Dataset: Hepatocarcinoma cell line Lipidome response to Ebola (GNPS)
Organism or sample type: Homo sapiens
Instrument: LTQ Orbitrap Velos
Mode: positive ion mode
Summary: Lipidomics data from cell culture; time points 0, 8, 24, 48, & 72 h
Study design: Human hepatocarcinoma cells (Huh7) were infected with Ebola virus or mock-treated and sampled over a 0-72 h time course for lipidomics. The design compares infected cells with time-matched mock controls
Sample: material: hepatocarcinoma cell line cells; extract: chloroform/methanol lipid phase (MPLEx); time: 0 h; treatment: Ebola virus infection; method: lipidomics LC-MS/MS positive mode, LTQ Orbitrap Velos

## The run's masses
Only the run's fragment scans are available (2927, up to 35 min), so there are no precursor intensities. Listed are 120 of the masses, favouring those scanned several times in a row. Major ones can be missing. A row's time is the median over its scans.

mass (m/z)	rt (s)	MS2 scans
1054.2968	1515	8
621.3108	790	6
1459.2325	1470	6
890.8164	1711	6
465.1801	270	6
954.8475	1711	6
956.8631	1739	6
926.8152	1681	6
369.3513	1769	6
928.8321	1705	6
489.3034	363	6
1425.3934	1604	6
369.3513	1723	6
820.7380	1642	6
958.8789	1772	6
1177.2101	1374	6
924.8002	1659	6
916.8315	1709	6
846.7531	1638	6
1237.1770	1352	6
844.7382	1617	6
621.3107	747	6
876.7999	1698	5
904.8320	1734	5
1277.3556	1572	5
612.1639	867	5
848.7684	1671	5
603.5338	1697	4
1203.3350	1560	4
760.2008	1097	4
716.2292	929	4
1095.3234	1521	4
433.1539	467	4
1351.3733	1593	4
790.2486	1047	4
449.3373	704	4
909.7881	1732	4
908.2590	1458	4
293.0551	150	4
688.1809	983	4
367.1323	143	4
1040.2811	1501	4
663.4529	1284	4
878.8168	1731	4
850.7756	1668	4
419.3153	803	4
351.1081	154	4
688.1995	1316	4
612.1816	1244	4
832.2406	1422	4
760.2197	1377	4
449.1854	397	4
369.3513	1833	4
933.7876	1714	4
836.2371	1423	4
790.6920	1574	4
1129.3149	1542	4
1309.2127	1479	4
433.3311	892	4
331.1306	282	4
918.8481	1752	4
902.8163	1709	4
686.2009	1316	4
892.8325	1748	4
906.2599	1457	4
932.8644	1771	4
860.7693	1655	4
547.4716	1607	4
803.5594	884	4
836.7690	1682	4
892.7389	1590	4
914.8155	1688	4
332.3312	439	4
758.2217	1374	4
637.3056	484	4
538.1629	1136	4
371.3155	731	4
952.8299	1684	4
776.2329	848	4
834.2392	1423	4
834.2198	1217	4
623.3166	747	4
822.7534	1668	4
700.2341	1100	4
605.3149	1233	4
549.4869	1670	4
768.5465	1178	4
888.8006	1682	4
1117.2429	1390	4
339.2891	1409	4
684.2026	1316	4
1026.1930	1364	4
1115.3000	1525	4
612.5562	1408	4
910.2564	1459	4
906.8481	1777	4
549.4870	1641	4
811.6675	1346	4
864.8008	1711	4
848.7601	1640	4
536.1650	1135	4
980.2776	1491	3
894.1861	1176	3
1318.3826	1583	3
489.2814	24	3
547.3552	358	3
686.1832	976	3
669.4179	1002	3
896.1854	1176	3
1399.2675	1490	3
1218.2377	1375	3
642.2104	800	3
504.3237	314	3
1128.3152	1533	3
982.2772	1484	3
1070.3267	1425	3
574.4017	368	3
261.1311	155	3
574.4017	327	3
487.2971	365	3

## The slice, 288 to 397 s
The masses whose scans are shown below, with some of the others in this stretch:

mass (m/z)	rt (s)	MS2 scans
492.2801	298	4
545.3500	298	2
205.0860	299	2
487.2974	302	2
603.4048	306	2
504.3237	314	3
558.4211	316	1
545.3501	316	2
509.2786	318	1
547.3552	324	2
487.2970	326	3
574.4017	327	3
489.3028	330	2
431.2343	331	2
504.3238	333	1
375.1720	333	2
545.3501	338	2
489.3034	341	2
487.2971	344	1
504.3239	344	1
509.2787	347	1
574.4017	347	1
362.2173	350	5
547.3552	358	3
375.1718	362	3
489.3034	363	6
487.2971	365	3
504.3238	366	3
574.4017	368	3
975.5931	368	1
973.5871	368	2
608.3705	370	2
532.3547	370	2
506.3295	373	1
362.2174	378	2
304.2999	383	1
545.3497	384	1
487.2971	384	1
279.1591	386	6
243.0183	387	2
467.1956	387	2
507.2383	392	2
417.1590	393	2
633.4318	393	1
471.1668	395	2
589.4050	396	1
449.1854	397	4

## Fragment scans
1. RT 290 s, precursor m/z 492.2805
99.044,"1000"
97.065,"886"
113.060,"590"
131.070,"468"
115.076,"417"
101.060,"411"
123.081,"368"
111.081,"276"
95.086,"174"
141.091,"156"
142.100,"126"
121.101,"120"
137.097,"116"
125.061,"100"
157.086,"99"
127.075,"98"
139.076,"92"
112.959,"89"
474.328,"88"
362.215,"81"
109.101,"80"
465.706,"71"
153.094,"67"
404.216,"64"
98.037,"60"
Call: Composition C23H42NO10+; not identified further.
Peak formulas, by exact mass: 157.086 C8H13O3+; 141.091 C8H13O2+; 139.076 C8H11O2+; 137.097 C9H13O+; 131.070 C6H11O3+; 127.075 C7H11O2+; 123.081 C8H11O+; 121.101 C9H13+; 115.076 C6H11O2+; 113.060 C6H9O2+; 111.081 C7H11O+; 109.101 C8H13+; 101.060 C5H9O2+; 99.044 C5H7O2+; 97.065 C6H9O+; 95.086 C7H11+

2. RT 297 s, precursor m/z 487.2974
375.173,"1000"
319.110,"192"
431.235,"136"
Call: [M+H]+ of C29H43O4P; best candidate, uncertain: CC(C)(C)c1cc2c(c(C(C)(C)C)c1)OP(=O)(O)Oc1c(cc(C(C)(C)C)cc1C(C)(C)C)C2. Class: Organic phosphoric acids and derivatives.
Peak formulas, by exact mass: 431.235 C25H36O4P+; 375.173 C21H28O4P+; 319.110 C17H20O4P+
Structure candidates for C29H43O4P [M+H]+, most likely first: CC(C)(C)c1cc2c(c(C(C)(C)C)c1)OP(=O)(O)Oc1c(cc(C(C)(C)C)cc1C(C)(C)C)C2 (0.53); CC(C)(C)c1ccc2c(C(C)(C)C)c1Cc1c(C(C)(C)C)ccc(c1C(C)(C)C)OP(=O)(O)O2 (0.04); COP1(=O)Oc2c(cc(C(C)(C)C)cc2C(C)(C)C)-c2cc(C(C)(C)C)cc(C(C)(C)C)c2O1 (0.04); CC(C)(C)c1cc2c(c(C(C)(C)C)c1)Cc1c(cc(C(C)(C)C)cc1C(C)(C)C)OP(=O)(O)O2 (0.04); none of these (0.35)

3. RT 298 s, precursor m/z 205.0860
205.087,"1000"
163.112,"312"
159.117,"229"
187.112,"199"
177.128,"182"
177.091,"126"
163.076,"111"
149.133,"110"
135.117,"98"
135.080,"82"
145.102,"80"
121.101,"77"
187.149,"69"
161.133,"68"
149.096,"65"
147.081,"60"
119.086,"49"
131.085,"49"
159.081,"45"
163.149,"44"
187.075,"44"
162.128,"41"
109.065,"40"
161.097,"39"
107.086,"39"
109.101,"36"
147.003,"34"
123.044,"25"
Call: Tentative composition C12H13O3+. A better scan would help confirm this.

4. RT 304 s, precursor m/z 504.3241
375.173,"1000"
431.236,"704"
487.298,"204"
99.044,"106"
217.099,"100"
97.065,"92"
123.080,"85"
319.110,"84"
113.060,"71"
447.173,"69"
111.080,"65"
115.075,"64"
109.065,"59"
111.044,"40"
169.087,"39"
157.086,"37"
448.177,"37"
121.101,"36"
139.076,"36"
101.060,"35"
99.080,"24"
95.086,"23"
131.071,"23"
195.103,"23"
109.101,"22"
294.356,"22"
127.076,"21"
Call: Tentative composition C29H47NO4P+.
Peak formulas, by exact mass: 487.298 C29H44O4P+; 431.236 C25H36O4P+; 375.173 C21H28O4P+; 319.110 C17H20O4P+; 217.099 C10H18O3P+; 123.080 C8H11O+; 111.080 C7H11O+; 109.065 C7H9O+; 97.065 C6H9O+
Structure candidates for C29H43O4P [M+NH4]+, most likely first: CC(C)(C)c1cc2c(c(C(C)(C)C)c1)OP(=O)(O)Oc1c(cc(C(C)(C)C)cc1C(C)(C)C)C2 (0.47); none of these (0.53)

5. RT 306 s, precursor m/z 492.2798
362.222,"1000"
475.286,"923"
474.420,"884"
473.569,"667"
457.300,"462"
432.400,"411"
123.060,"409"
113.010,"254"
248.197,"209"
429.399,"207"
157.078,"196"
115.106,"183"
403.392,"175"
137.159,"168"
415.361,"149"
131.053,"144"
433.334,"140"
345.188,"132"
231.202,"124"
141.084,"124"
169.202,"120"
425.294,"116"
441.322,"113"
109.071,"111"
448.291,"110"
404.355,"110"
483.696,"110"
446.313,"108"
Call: Composition C23H42NO10+; not identified further. A better scan would help confirm this. Much of the strong signal is not assigned to this ion.

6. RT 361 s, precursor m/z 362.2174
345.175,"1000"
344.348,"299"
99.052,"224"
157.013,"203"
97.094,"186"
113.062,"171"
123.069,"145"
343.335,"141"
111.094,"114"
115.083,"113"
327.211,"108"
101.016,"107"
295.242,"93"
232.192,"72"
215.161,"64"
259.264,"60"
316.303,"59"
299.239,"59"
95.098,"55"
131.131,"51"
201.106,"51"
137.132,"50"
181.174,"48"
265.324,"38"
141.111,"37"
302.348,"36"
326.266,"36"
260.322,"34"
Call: Composition C17H32NO7+; not identified further. A better scan would help confirm this.

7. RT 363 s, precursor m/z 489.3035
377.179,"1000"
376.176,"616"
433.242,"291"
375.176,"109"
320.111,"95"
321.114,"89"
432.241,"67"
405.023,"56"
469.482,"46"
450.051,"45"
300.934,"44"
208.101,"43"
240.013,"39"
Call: Tentative composition C29H44O4P+. What was isolated is the M+2 isotope of that ion.

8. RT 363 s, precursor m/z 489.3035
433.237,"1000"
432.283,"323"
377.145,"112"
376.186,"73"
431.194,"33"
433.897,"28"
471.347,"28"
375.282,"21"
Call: Tentative composition C29H44O4P+. What was isolated is the M+2 isotope of that ion.

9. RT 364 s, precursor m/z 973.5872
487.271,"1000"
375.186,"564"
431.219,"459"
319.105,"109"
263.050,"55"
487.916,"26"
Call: Tentative composition C58H87O8P2+. A better scan would help confirm this.

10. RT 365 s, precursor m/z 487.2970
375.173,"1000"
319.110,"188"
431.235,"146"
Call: [M+H]+ of C29H43O4P; best candidate, uncertain: CC(C)(C)c1cc2c(c(C(C)(C)C)c1)OP(=O)(O)Oc1c(cc(C(C)(C)C)cc1C(C)(C)C)C2. Class: Organic phosphoric acids and derivatives.
Peak formulas, by exact mass: 431.235 C25H36O4P+; 375.173 C21H28O4P+; 319.110 C17H20O4P+
Structure candidates for C29H43O4P [M+H]+, most likely first: CC(C)(C)c1cc2c(c(C(C)(C)C)c1)OP(=O)(O)Oc1c(cc(C(C)(C)C)cc1C(C)(C)C)C2 (0.54); CC(C)(C)c1ccc2c(C(C)(C)C)c1Cc1c(C(C)(C)C)ccc(c1C(C)(C)C)OP(=O)(O)O2 (0.04); COP1(=O)Oc2c(cc(C(C)(C)C)cc2C(C)(C)C)-c2cc(C(C)(C)C)cc(C(C)(C)C)c2O1 (0.04); CC(C)(C)c1cc2c(c(C(C)(C)C)c1)Cc1c(cc(C(C)(C)C)cc1C(C)(C)C)OP(=O)(O)O2 (0.04); none of these (0.34)

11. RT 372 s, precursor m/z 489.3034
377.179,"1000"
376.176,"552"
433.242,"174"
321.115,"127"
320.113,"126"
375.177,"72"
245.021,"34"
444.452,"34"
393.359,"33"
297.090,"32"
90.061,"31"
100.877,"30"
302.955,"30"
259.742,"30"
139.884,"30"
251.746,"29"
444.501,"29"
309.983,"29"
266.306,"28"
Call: Tentative composition C29H44O4P+. What was isolated is the M+2 isotope of that ion.

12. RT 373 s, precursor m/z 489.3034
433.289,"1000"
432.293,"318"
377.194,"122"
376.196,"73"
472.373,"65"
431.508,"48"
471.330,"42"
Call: Tentative composition C29H44O4P+. What was isolated is the M+2 isotope of that ion.

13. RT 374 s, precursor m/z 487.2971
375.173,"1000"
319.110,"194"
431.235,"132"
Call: [M+H]+ of C29H43O4P; best candidate, uncertain: CC(C)(C)c1cc2c(c(C(C)(C)C)c1)OP(=O)(O)Oc1c(cc(C(C)(C)C)cc1C(C)(C)C)C2. Class: Organic phosphoric acids and derivatives.
Peak formulas, by exact mass: 431.235 C25H36O4P+; 375.173 C21H28O4P+; 319.110 C17H20O4P+
Structure candidates for C29H43O4P [M+H]+, most likely first: CC(C)(C)c1cc2c(c(C(C)(C)C)c1)OP(=O)(O)Oc1c(cc(C(C)(C)C)cc1C(C)(C)C)C2 (0.54); CC(C)(C)c1ccc2c(C(C)(C)C)c1Cc1c(C(C)(C)C)ccc(c1C(C)(C)C)OP(=O)(O)O2 (0.04); COP1(=O)Oc2c(cc(C(C)(C)C)cc2C(C)(C)C)-c2cc(C(C)(C)C)cc(C(C)(C)C)c2O1 (0.04); CC(C)(C)c1cc2c(c(C(C)(C)C)c1)Cc1c(cc(C(C)(C)C)cc1C(C)(C)C)OP(=O)(O)O2 (0.04); none of these (0.34)

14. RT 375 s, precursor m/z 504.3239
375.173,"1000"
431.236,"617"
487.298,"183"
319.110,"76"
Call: Elutes with scan 10, and the two masses fit one molecule, C29H43O4P, as [M+H]+ there and [M+NH4]+ here. The ion is then C29H47NO4P+.
Peak formulas, by exact mass: 487.298 C29H44O4P+; 431.236 C25H36O4P+; 375.173 C21H28O4P+; 319.110 C17H20O4P+
Structure candidates for C29H43O4P [M+NH4]+, most likely first: CC(C)(C)c1cc2c(c(C(C)(C)C)c1)OP(=O)(O)Oc1c(cc(C(C)(C)C)cc1C(C)(C)C)C2 (0.47); none of these (0.53)

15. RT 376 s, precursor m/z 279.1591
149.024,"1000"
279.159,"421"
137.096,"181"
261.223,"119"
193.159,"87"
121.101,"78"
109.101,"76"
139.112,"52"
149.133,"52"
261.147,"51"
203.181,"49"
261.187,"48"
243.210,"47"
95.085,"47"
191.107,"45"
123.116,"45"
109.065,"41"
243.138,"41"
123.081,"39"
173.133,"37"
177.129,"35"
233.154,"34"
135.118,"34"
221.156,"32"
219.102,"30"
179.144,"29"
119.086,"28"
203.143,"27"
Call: Ion C16H23O4+, likely [M+H]+ of C16H22O4; structure open. Class: Benzene and substituted derivatives.
Peak formulas, by exact mass: 279.159 C16H23O4+ precursor; 243.138 C16H19O2+; 193.159 C13H21O+; 191.107 C12H15O2+; 149.133 C11H17+; 149.024 C8H5O3+; 139.112 C9H15O+; 137.096 C9H13O+; 123.116 C9H15+; 121.101 C9H13+; 109.101 C8H13+; 109.065 C7H9O+; 95.085 C7H11+

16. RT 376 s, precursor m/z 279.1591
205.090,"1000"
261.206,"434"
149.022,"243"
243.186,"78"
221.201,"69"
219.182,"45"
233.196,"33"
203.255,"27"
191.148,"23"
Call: Ion C16H23O4+, likely [M+H]+ of C16H22O4; structure open. Much of the strong signal is not assigned to this ion.

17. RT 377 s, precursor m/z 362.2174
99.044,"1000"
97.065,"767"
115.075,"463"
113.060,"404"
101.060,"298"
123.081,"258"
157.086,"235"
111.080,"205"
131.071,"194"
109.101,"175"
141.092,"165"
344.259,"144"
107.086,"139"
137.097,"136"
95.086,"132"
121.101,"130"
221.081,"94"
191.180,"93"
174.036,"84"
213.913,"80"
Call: Ion C17H32NO7+, likely [M+NH4]+ of C17H28O7; structure open.
Peak formulas, by exact mass: 191.180 C14H23+; 157.086 C8H13O3+; 141.092 C8H13O2+; 137.097 C9H13O+; 131.071 C6H11O3+; 123.081 C8H11O+; 121.101 C9H13+; 115.075 C6H11O2+; 113.060 C6H9O2+; 111.080 C7H11O+; 109.101 C8H13+; 107.086 C8H11+; 101.060 C5H9O2+; 99.044 C5H7O2+; 97.065 C6H9O+; 95.086 C7H11+

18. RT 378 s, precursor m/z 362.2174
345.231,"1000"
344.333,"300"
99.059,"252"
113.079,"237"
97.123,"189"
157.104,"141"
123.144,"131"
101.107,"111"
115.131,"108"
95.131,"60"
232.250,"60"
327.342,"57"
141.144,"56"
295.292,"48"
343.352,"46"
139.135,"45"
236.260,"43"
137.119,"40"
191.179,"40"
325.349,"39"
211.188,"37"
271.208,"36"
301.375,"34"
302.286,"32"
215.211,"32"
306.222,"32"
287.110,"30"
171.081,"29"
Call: Composition C17H32NO7+; not identified further. A better scan would help confirm this. Much of the strong signal is not assigned to this ion.

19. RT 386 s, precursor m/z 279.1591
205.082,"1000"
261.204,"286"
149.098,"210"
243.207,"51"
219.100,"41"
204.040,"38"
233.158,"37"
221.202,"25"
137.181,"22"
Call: Tentative composition C16H23O4+. A better scan would help confirm this. Much of the strong signal is not assigned to this ion.

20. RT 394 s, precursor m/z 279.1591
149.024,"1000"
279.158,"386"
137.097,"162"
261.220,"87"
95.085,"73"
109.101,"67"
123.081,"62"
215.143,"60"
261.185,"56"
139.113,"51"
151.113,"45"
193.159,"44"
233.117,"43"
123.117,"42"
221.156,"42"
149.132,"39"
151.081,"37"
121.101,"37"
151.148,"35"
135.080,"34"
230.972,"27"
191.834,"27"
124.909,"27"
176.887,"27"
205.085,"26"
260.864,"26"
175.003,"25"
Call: Tentatively Dibutyl phthalate, CCCCOC(=O)c1ccccc1C(=O)OCCCC or a related isomer (C16H22O4, [M+H]+). Class: Benzene and substituted derivatives.
Peak formulas, by exact mass: 279.158 C16H23O4+ precursor; 233.117 C14H17O3+; 215.143 C15H19O+; 193.159 C13H21O+; 151.113 C10H15O+; 149.024 C8H5O3+; 139.113 C9H15O+; 137.097 C9H13O+; 123.117 C9H15+; 123.081 C8H11O+; 109.101 C8H13+; 95.085 C7H11+
Structure candidates for C16H22O4 [M+H]+, most likely first: Dibutyl phthalate, CCCCOC(=O)c1ccccc1C(=O)OCCCC (0.28); Butyl isobutyl phthalate, CCCCOC(=O)c1ccccc1C(=O)OCC(C)C (0.09); Diisobutyl phthalate, CC(C)COC(=O)c1ccccc1C(=O)OCC(C)C (0.04); Octyl hydrogen phthalate, CCCCCCCCOC(=O)c1ccccc1C(=O)O (0.03); none of these (0.56)

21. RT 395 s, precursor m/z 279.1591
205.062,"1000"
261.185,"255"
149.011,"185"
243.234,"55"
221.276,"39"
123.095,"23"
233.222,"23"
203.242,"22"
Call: Composition C16H23O4+; not identified further. A better scan would help confirm this. Much of the strong signal is not assigned to this ion.

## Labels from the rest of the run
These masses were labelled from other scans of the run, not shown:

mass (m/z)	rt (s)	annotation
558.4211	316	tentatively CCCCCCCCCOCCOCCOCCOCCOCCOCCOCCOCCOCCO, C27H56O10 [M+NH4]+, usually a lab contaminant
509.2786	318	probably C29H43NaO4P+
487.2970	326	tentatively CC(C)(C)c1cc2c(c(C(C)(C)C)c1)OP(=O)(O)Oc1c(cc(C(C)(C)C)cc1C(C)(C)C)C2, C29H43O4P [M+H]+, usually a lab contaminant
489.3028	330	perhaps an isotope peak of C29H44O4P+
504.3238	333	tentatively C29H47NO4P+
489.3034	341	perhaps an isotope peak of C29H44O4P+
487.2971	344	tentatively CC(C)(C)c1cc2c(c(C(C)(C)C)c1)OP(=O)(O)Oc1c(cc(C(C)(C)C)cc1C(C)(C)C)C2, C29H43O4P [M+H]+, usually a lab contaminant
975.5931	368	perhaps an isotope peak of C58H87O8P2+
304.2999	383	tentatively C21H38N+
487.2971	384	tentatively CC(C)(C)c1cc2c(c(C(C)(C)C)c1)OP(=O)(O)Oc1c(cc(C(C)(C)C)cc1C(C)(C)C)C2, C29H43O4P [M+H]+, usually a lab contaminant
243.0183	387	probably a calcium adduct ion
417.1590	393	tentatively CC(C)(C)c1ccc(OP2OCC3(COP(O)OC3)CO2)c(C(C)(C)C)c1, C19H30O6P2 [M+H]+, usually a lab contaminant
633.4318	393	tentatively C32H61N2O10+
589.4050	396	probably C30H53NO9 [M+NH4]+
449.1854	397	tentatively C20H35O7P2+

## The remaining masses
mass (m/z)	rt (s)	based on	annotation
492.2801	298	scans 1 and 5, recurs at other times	C23H42NO10+ (perhaps background, or a peak's tail)
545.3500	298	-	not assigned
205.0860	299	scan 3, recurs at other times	tentatively C12H13O3+ (perhaps background, or a peak's tail)
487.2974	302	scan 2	tentatively CC(C)(C)c1cc2c(c(C(C)(C)C)c1)OP(=O)(O)Oc1c(cc(C(C)(C)C)cc1C(C)(C)C)C2, C29H43O4P [M+H]+, usually a lab contaminant
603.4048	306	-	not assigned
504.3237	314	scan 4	tentatively C29H47NO4P+
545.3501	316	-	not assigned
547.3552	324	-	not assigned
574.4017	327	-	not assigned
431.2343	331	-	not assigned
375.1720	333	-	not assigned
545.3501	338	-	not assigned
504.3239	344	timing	probably [M+NH4]+ of the molecule that gives 487.2971 (C29H43O4P), usually a lab contaminant
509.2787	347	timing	probably [M+Na]+ of the molecule that gives 487.2971 (C29H43O4P), usually a lab contaminant
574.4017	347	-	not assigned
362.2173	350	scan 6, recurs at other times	probably C17H32NO7+ (perhaps background, or a peak's tail)
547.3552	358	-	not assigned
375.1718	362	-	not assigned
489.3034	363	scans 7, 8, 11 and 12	perhaps an isotope peak of C29H44O4P+
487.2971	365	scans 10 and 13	tentatively CC(C)(C)c1cc2c(c(C(C)(C)C)c1)OP(=O)(O)Oc1c(cc(C(C)(C)C)cc1C(C)(C)C)C2, C29H43O4P [M+H]+, usually a lab contaminant
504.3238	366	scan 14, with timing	probably [M+NH4]+ of the molecule that gives 487.2971 (C29H43O4P), usually a lab contaminant
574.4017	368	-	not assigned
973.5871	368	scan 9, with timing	probably [2M+H]+ of the molecule that gives 487.2971 (C29H43O4P), usually a lab contaminant
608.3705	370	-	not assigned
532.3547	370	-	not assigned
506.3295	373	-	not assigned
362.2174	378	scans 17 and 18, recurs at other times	probably C17H28O7 [M+NH4]+ (perhaps background, or a peak's tail)
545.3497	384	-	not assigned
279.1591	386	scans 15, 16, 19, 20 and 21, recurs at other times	tentatively Dibutyl phthalate or an isomer, C16H22O4 [M+H]+, usually a lab contaminant (perhaps background, or a peak's tail)
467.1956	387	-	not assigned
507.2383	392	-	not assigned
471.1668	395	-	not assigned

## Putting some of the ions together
- At 344 s, 3 masses probably come from one molecule, tentatively CC(C)(C)c1cc2c(c(C(C)(C)C)c1)OP(=O)(O)Oc1c(cc(C(C)(C)C)cc1C(C)(C)C)C2 (C29H43O4P), usually a lab contaminant: 487.2971 [M+H]+, 509.2787 [M+Na]+ and 504.3239 [M+NH4]+.
- At 365 s, 3 masses probably come from one molecule, tentatively CC(C)(C)c1cc2c(c(C(C)(C)C)c1)OP(=O)(O)Oc1c(cc(C(C)(C)C)cc1C(C)(C)C)C2 (C29H43O4P), usually a lab contaminant: 487.2971 [M+H]+, 504.3238 [M+NH4]+ and 973.5871 [2M+H]+.